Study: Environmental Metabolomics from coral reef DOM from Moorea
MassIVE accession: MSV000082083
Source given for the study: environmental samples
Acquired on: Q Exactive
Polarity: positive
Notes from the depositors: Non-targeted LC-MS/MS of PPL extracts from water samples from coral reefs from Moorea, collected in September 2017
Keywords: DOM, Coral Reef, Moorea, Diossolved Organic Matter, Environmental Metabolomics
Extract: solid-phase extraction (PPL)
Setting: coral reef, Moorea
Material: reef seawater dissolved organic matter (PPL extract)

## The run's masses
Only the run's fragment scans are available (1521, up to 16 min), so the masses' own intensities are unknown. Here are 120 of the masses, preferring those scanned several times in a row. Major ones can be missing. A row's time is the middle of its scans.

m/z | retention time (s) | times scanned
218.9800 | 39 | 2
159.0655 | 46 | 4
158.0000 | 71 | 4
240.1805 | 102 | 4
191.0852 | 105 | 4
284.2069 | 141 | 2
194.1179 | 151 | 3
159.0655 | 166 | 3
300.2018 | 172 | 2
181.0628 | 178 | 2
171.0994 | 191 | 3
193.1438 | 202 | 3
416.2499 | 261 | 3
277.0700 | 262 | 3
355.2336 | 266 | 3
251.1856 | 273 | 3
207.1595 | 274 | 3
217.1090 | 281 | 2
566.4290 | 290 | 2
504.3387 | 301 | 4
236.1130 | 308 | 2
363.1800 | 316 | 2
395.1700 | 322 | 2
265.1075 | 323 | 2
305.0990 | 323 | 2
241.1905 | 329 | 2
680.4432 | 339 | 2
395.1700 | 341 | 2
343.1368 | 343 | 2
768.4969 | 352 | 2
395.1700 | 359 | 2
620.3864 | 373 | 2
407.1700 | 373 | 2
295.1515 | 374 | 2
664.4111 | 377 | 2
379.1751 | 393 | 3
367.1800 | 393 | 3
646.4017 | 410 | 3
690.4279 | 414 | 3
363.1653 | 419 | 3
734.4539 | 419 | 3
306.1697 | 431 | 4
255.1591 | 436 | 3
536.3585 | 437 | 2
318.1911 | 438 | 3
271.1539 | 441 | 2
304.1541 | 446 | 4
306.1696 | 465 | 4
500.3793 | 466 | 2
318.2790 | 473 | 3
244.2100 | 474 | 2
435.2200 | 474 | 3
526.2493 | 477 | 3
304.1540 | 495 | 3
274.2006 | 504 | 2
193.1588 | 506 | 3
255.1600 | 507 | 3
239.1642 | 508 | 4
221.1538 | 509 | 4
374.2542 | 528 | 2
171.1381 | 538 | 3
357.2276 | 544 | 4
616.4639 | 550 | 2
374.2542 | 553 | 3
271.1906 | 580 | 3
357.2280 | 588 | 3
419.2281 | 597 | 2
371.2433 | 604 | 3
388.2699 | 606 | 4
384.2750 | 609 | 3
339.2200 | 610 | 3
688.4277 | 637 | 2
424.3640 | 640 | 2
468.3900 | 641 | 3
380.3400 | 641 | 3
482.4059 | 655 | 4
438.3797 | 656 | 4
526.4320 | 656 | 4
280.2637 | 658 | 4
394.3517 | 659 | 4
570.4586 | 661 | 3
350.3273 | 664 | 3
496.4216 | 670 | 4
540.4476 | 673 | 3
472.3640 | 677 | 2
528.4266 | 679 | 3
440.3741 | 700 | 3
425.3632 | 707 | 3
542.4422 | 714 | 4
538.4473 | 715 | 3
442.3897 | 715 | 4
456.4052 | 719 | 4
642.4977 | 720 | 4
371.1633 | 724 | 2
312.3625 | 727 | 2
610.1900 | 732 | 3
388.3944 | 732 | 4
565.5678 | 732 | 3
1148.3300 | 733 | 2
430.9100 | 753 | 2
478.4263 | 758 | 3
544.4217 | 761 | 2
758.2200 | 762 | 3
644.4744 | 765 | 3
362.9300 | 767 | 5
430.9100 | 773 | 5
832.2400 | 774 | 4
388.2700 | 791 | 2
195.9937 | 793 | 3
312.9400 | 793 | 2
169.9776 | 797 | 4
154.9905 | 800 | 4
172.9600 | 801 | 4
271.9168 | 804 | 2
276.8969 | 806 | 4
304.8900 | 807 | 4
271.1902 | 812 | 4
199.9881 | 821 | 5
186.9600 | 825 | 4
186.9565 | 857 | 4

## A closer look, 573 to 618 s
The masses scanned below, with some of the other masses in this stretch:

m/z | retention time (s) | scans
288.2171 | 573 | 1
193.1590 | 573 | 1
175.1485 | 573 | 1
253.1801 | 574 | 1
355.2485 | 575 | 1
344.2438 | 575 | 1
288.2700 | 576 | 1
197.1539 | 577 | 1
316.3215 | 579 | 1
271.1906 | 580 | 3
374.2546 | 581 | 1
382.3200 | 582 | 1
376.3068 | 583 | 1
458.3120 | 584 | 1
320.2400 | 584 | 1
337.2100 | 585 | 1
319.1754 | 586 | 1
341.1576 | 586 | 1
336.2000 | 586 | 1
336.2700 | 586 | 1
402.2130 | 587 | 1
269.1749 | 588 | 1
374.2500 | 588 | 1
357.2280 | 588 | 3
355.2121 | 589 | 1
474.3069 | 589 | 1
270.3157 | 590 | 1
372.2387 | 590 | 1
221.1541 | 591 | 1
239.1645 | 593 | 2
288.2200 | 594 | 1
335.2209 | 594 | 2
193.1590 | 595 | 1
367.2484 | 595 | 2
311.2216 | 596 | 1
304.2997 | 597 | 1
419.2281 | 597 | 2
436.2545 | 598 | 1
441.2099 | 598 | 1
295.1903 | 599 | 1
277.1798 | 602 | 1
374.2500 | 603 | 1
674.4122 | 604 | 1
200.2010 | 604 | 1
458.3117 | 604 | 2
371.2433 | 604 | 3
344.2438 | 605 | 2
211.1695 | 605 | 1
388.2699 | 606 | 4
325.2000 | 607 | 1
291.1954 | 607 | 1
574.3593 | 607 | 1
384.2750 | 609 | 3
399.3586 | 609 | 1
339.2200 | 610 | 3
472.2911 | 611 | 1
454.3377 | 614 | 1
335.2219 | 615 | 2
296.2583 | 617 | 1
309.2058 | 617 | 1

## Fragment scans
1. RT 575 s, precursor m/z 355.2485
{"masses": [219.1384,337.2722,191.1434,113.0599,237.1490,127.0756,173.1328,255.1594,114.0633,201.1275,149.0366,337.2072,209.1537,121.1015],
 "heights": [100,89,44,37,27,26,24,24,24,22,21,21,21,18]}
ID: Likely formula C20H34O5 ([M+H]+, ion C20H35O5+).
Annotated peaks: 113.0599: C6H9O2+ | 121.1015: C9H13+ | 127.0756: C7H11O2+ | 173.1328: C13H17+ | 191.1434: C13H19O+ | 209.1537: C13H21O2+ | 237.1490: C14H21O3+ | 255.1594: C14H23O4+

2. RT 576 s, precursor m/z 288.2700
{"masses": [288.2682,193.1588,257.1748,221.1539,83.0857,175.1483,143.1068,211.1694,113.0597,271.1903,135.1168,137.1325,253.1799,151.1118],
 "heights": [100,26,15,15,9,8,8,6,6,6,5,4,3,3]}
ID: By mass alone: 137.1325 C10H17+, 135.1168 C10H15+, 83.0857 C6H11+.

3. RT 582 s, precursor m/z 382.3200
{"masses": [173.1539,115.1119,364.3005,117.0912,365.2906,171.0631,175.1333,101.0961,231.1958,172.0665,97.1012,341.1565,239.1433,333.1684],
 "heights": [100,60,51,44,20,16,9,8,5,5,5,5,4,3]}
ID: By mass alone: 173.1539 C10H21O2+, 117.0912 C6H13O2+, 115.1119 C7H15O+.

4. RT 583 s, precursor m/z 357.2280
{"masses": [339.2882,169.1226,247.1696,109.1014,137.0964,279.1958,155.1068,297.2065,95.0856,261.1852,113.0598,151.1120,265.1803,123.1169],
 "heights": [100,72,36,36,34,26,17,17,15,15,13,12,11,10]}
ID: Likely formula C19H32O6 ([M+H]+, ion C19H33O6+).
Annotated peaks: 95.0856: C7H11+ | 109.1014: C8H13+ | 113.0598: C6H9O2+ | 123.1169: C9H15+ | 137.0964: C9H13O+ | 151.1120: C10H15O+ | 155.1068: C9H15O2+ | 169.1226: C10H17O2+ | 247.1696: C16H23O2+ | 261.1852: C17H25O2+ | 265.1803: C16H25O3+ (C3H8O3 lost) | 279.1958: C17H27O3+ (C2H6O3 lost) | 297.2065: C17H29O4+ (C2H4O2 lost)

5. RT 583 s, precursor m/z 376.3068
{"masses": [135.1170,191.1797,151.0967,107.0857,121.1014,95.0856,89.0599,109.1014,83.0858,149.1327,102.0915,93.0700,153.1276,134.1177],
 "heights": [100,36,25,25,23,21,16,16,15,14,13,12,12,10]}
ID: Likely formula C20H38O5 ([M+NH4]+, ion C20H42NO5+).
Annotated peaks: 83.0858: C6H11+ | 93.0700: C7H9+ | 95.0856: C7H11+ | 107.0857: C8H11+ | 109.1014: C8H13+ | 121.1014: C9H13+ | 135.1170: C10H15+ | 149.1327: C11H17+ | 151.0967: C6H15O4+ | 153.1276: C10H17O+ | 191.1797: C14H23+

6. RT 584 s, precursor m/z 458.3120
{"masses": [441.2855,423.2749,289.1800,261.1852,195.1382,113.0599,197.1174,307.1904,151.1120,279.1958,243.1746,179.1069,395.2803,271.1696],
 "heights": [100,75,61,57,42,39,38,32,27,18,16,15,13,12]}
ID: Tentative composition C24H44NO7+.
Annotated peaks: 113.0599: C6H9O2+ | 151.1120: C10H15O+ | 179.1069: C11H15O2+ | 195.1382: C12H19O2+ | 197.1174: C11H17O3+ | 243.1746: C17H23O+ | 279.1958: C17H27O3+ | 395.2803: C23H39O5+ (CH5NO2 lost) | 423.2749: C24H39O6+ (H2O + NH3 lost) | 441.2855: C24H41O7+ (NH3 lost)

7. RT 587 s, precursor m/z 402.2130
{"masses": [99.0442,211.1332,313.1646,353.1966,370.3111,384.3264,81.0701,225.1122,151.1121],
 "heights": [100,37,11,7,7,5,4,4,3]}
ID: Tentative composition C19H32NO8+.
Annotated peaks: 81.0701: C6H9+ | 99.0442: C5H7O2+ | 211.1332: C12H19O3+ | 313.1646: C16H25O6+ (C3H7NO2 lost)

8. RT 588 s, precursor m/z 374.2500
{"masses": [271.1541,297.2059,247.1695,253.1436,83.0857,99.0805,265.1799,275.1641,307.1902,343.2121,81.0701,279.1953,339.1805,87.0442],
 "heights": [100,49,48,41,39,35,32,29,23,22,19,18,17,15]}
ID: By mass alone: 87.0442 C4H7O2+, 83.0857 C6H11+, 81.0701 C6H9+.

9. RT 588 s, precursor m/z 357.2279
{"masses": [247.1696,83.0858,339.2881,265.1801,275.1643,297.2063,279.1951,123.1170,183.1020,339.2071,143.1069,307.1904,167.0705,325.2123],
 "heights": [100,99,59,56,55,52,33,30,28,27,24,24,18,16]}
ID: Tentative composition C19H33O6+.
Annotated peaks: 83.0858: C6H11+ | 123.1170: C9H15+ | 143.1069: C8H15O2+ | 167.0705: C9H11O3+ | 183.1020: C10H15O3+ | 247.1696: C16H23O2+ | 265.1801: C16H25O3+ (C3H8O3 lost) | 275.1643: C17H23O3+ | 279.1951: C17H27O3+ (C2H6O3 lost) | 297.2063: C17H29O4+ (C2H4O2 lost) | 307.1904: C18H27O4+

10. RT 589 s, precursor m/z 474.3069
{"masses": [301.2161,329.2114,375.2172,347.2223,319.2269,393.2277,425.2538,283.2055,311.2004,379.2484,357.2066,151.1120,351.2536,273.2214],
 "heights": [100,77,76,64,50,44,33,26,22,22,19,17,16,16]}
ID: Likely formula C24H40O8 ([M+NH4]+, ion C24H44NO8+).
Annotated peaks: 151.1120: C10H15O+ | 311.2004: C21H27O2+ | 329.2114: C21H29O3+ | 347.2223: C21H31O4+ | 351.2536: C21H35O4+ | 357.2066: C22H29O4+ | 375.2172: C22H31O5+ | 379.2484: C22H35O5+ | 393.2277: C22H33O6+ | 425.2538: C23H37O7+

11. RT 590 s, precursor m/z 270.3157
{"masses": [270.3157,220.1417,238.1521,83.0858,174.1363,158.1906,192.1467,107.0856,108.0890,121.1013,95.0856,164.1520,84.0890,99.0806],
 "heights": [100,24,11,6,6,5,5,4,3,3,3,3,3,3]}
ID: Ion formula C18H40N+; adduct and structure open. This scan alone may not settle the call.

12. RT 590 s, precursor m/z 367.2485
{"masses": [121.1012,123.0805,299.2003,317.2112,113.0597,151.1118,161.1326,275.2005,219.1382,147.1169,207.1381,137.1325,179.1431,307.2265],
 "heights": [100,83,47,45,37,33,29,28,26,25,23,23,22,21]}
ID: Likely formula C21H34O5 ([M+H]+, ion C21H35O5+).
Annotated peaks: 113.0597: C6H9O2+ | 121.1012: C9H13+ | 123.0805: C8H11O+ | 137.1325: C10H17+ | 147.1169: C11H15+ | 151.1118: C10H15O+ | 161.1326: C12H17+ | 179.1431: C12H19O+ | 207.1381: C13H19O2+ | 219.1382: C14H19O2+ | 275.2005: C18H27O2+ (C3H8O3 lost) | 299.2003: C20H27O2+ | 307.2265: C19H31O3+ (C2H4O2 lost) | 317.2112: C20H29O3+

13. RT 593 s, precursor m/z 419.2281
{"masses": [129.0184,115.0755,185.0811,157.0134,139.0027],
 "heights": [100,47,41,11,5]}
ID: [M+H]+ of C20H34O9; a weak lead is CCCCOC(=O)COC(=O)CC(O)(CC(=O)OCCCC)C(=O)OCCCC or something close to it.
Annotated peaks: 115.0755: C6H11O2+ | 129.0184: C5H5O4+ | 157.0134: C6H5O5+ | 185.0811: C9H13O4+

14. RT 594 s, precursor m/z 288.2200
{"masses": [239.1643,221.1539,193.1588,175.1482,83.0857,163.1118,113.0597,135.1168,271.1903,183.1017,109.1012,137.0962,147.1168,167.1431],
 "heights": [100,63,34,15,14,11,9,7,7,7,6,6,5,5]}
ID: By mass alone: 109.1012 C8H13+, 83.0857 C6H11+.

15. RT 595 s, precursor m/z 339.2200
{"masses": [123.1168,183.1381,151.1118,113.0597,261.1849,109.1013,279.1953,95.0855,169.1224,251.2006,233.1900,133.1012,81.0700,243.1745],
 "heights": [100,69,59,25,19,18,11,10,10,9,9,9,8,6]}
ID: By mass alone: 133.1012 C10H13+, 123.1168 C9H15+, 109.1013 C8H13+, 95.0855 C7H11+, 81.0700 C6H9+. Formula candidates: C16H35O5S+, score 0.10.

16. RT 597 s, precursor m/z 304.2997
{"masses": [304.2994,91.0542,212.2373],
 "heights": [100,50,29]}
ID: Benzododecinium, CCCCCCCCCCCC[N+](C)(C)Cc1ccccc1 or a close isomer (C21H38N, [M]+). Class: Benzene and substituted derivatives.
Annotated peaks: 91.0542: C7H7+ | 212.2373: C14H30N+ (C7H8 lost) | 304.2994: C21H38N+ precursor

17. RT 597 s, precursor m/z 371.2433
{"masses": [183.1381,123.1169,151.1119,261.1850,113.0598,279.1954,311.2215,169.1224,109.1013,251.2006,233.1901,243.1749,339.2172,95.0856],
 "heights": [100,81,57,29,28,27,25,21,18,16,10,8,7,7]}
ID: Likely formula C20H34O6 ([M+H]+, ion C20H35O6+).
Annotated peaks: 95.0856: C7H11+ | 109.1013: C8H13+ | 113.0598: C6H9O2+ | 123.1169: C9H15+ | 151.1119: C10H15O+ | 169.1224: C10H17O2+ | 183.1381: C11H19O2+ | 233.1901: C16H25O+ | 243.1749: C17H23O+ | 251.2006: C16H27O2+ | 261.1850: C17H25O2+ | 279.1954: C17H27O3+ (C3H8O3 lost) | 311.2215: C18H31O4+ (C2H4O2 lost) | 339.2172: C19H31O5+ (CH4O lost)

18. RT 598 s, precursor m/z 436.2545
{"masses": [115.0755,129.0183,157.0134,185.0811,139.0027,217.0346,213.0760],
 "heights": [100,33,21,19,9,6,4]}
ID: Comes out with scan 13, and together they fit one molecule, C20H34O9, as [M+H]+ there and [M+NH4]+ here. [M+NH4]+ of C20H34O9; a weak lead is CCCCOC(=O)COC(=O)CC(O)(CC(=O)OCCCC)C(=O)OCCCC or something close to it.
Annotated peaks: 115.0755: C6H11O2+ | 129.0183: C5H5O4+ | 157.0134: C6H5O5+ | 185.0811: C9H13O4+ | 213.0760: C10H13O5+ | 217.0346: C8H9O7+

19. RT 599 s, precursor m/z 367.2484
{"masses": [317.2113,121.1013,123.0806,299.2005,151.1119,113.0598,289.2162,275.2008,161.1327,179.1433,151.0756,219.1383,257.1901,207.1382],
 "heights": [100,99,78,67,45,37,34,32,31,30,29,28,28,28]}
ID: Likely formula C21H34O5 ([M+H]+, ion C21H35O5+).
Annotated peaks: 113.0598: C6H9O2+ | 121.1013: C9H13+ | 123.0806: C8H11O+ | 151.0756: C9H11O2+ | 151.1119: C10H15O+ | 161.1327: C12H17+ | 179.1433: C12H19O+ | 207.1382: C13H19O2+ | 219.1383: C14H19O2+ | 257.1901: C18H25O+ | 275.2008: C18H27O2+ (C3H8O3 lost) | 289.2162: C19H29O2+ (C2H6O3 lost) | 299.2005: C20H27O2+ | 317.2113: C20H29O3+

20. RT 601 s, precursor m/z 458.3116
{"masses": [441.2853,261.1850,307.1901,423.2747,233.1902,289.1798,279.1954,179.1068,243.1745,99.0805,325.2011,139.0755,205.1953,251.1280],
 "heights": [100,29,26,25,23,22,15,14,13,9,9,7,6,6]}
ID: Tentative composition C24H44NO7+.
Annotated peaks: 99.0805: C6H11O+ | 139.0755: C8H11O2+ | 179.1068: C11H15O2+ | 205.1953: C15H25+ | 233.1902: C16H25O+ | 243.1745: C17H23O+ | 251.1280: C14H19O4+ | 279.1954: C17H27O3+ | 325.2011: C18H29O5+ | 423.2747: C24H39O6+ (H2O + NH3 lost) | 441.2853: C24H41O7+ (NH3 lost)

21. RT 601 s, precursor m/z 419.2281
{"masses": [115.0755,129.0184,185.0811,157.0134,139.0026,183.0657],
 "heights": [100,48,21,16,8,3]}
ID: [M+H]+ of C20H34O9; a weak lead is CCCCOC(=O)COC(=O)CC(O)(CC(=O)OCCCC)C(=O)OCCCC or something close to it.
Annotated peaks: 115.0755: C6H11O2+ | 129.0184: C5H5O4+ | 157.0134: C6H5O5+ | 185.0811: C9H13O4+

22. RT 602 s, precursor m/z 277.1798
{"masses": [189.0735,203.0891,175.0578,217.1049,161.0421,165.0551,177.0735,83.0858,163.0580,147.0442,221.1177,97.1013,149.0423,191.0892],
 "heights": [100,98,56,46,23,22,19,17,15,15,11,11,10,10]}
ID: Ion formula C17H25O3+; adduct and structure open. This scan alone may not settle the call.

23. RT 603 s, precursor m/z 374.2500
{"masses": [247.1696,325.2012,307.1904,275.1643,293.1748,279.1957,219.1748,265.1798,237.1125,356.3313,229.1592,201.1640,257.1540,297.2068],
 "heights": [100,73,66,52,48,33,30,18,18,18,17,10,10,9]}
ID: Not annotated.

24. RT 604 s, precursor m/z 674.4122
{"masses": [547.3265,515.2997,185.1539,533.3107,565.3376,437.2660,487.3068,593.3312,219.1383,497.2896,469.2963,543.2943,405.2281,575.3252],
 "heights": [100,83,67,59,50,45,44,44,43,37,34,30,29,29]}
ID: No confident match or formula.

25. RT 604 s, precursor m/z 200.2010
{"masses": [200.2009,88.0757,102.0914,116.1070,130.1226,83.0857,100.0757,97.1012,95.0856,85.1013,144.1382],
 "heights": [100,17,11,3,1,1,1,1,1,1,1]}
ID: Likely Dodecanamide, CCCCCCCCCCCC(N)=O or a close isomer (C12H25NO, [M+H]+).
Annotated peaks: 83.0857: C6H11+ | 88.0757: C4H10NO+ | 100.0757: C5H10NO+ | 102.0914: C5H12NO+ (C7H14 lost) | 116.1070: C6H14NO+ (C6H12 lost) | 130.1226: C7H16NO+ (C5H10 lost) | 200.2009: C12H26NO+ precursor

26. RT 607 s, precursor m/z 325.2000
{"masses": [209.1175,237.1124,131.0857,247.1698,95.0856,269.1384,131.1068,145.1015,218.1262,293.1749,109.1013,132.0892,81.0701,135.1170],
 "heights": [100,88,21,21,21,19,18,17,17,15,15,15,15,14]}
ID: Tentative composition C18H29O5+. This scan alone may not settle the call.
Annotated peaks: 81.0701: C6H9+ | 95.0856: C7H11+ | 109.1013: C8H13+ | 131.0857: C10H11+ | 131.1068: C7H15O2+ | 135.1170: C10H15+ | 145.1015: C11H13+ | 209.1175: C12H17O3+ | 237.1124: C13H17O4+ (C5H12O lost) | 247.1698: C16H23O2+ (C2H6O3 lost) | 269.1384: C14H21O5+ (C4H8 lost) | 293.1749: C17H25O4+ (CH4O lost)

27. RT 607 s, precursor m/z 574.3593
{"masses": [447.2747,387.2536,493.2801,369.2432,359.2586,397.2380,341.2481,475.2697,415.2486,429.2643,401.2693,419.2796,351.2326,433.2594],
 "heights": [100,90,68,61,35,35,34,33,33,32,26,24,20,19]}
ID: Tentative composition C29H52NO10+. Some main peaks are unassigned, so the spectrum may be mixed.

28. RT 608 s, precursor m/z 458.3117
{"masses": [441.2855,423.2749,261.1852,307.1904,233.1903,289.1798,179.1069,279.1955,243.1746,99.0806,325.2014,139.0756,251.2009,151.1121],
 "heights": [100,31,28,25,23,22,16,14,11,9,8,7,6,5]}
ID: Tentative composition C24H44NO7+.
Annotated peaks: 99.0806: C6H11O+ | 139.0756: C8H11O2+ | 151.1121: C10H15O+ | 179.1069: C11H15O2+ | 233.1903: C16H25O+ | 243.1746: C17H23O+ | 251.2009: C16H27O2+ | 279.1955: C17H27O3+ | 325.2014: C18H29O5+ | 423.2749: C24H39O6+ (H2O + NH3 lost) | 441.2855: C24H41O7+ (NH3 lost)

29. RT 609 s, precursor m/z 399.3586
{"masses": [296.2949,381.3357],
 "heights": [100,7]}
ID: Likely pendecamaine, CCCCCCCCCCCCCCCC(=O)NCCC[N+](C)(C)CC(=O)[O-] or a close isomer (C23H46N2O3, [M+H]+).
Annotated peaks: 296.2949: C19H38NO+

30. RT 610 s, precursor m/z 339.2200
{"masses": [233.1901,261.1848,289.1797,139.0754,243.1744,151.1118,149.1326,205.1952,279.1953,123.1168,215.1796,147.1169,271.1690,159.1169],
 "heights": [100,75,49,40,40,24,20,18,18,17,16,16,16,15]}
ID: By mass alone: 159.1169 C12H15+, 149.1326 C11H17+, 147.1169 C11H15+, 123.1168 C9H15+.

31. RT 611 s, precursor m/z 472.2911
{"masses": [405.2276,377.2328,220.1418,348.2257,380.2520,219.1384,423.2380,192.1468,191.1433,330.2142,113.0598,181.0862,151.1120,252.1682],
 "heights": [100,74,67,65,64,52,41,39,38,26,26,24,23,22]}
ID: Likely formula C24H38O8 ([M+NH4]+, ion C24H42NO8+). This scan alone may not settle the call.
Annotated peaks: 113.0598: C6H9O2+ | 151.1120: C10H15O+ | 181.0862: C10H13O3+ | 191.1433: C13H19O+ | 219.1384: C14H19O2+ | 377.2328: C22H33O5+ | 405.2276: C23H33O6+ | 423.2380: C23H35O7+

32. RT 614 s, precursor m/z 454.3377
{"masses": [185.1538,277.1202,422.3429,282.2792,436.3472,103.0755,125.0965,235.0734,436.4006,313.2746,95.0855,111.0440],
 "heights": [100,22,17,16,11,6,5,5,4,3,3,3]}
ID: Tentative composition C22H48NO8+.
Annotated peaks: 103.0755: C5H11O2+ | 125.0965: C8H13O+ | 185.1538: C11H21O2+

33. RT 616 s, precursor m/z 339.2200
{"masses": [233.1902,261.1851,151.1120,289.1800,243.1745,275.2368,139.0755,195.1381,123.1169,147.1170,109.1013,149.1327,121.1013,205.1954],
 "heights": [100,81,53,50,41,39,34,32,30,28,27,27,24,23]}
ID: By mass alone: 151.1120 C10H15O+, 149.1327 C11H17+, 147.1170 C11H15+, 123.1169 C9H15+, 121.1013 C9H13+, 109.1013 C8H13+.

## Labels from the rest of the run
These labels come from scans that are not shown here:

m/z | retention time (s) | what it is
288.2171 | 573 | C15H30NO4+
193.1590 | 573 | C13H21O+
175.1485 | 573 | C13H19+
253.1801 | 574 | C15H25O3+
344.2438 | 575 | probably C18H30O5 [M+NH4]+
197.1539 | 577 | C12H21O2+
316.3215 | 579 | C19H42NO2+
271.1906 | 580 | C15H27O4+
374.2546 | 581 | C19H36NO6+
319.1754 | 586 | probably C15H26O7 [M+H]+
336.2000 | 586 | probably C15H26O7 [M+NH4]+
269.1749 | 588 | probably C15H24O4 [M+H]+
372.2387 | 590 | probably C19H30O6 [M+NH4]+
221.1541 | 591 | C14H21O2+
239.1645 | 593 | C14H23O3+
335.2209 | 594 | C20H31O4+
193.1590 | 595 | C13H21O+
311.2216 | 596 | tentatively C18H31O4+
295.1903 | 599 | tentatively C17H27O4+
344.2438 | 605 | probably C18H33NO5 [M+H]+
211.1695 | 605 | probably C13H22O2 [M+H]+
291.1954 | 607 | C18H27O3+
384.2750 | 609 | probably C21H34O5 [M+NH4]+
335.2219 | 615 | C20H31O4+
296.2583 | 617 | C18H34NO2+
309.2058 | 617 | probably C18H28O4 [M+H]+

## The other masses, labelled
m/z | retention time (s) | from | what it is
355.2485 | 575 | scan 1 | probably C20H34O5 [M+H]+
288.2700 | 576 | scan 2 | unknown
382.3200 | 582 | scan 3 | unknown
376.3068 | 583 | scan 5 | probably C20H38O5 [M+NH4]+
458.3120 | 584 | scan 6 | tentatively C24H44NO7+
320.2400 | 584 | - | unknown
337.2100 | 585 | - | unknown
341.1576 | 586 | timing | probably [M+Na]+ of the molecule that gives 319.1754 (C15H26O7)
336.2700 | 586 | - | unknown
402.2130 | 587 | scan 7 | tentatively C19H32NO8+
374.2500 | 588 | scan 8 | unknown
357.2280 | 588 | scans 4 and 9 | probably C19H32O6 [M+H]+
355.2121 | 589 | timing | probably [M+H]+ of the molecule that gives 372.2387 (C19H30O6)
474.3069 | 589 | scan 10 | probably C24H40O8 [M+NH4]+
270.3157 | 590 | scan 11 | probably C18H40N+
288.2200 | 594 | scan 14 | unknown
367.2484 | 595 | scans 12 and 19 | probably C21H34O5 [M+H]+
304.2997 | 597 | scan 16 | Benzododecinium or an isomer, C21H38N [M]+, usually a lab contaminant
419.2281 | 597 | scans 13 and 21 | tentatively CCCCOC(=O)COC(=O)CC(O)(CC(=O)OCCCC)C(=O)OCCCC or an isomer, C20H34O9 [M+H]+, usually a lab contaminant
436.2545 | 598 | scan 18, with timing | probably [M+NH4]+ of the molecule that gives 419.2281 (C20H34O9), usually a lab contaminant
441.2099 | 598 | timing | probably [M+Na]+ of the molecule that gives 419.2281 (C20H34O9), usually a lab contaminant
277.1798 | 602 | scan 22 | probably C17H25O3+
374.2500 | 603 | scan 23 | unknown
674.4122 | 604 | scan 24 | unknown
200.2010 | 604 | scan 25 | likely Dodecanamide or an isomer, C12H25NO [M+H]+, usually a lab contaminant
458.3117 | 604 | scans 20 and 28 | tentatively C24H44NO7+
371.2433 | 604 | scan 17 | probably C20H34O6 [M+H]+
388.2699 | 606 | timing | probably [M+NH4]+ of the molecule that gives 371.2433 (C20H34O6)
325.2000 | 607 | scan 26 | tentatively C18H29O5+
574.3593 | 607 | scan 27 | tentatively C29H52NO10+ (the spectrum may be mixed)
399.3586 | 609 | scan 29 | likely pendecamaine or an isomer, C23H46N2O3 [M+H]+, usually a lab contaminant
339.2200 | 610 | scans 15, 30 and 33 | unknown
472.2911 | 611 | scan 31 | probably C24H38O8 [M+NH4]+
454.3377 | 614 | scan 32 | tentatively C22H48NO8+

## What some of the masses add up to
- At 586 s, 2 masses probably come from one molecule, C15H26O7: 319.1754 [M+H]+ and 341.1576 [M+Na]+.
- At 590 s, 2 masses probably come from one molecule, C19H30O6: 372.2387 [M+NH4]+ and 355.2121 [M+H]+.
- At 597 s, 3 masses probably come from one molecule, tentatively CCCCOC(=O)COC(=O)CC(O)(CC(=O)OCCCC)C(=O)OCCCC or an isomer (C20H34O9), usually a lab contaminant: 419.2281 [M+H]+, 441.2099 [M+Na]+ and 436.2545 [M+NH4]+.
- At 604 s, 2 masses probably come from one molecule, C20H34O6: 371.2433 [M+H]+ and 388.2699 [M+NH4]+.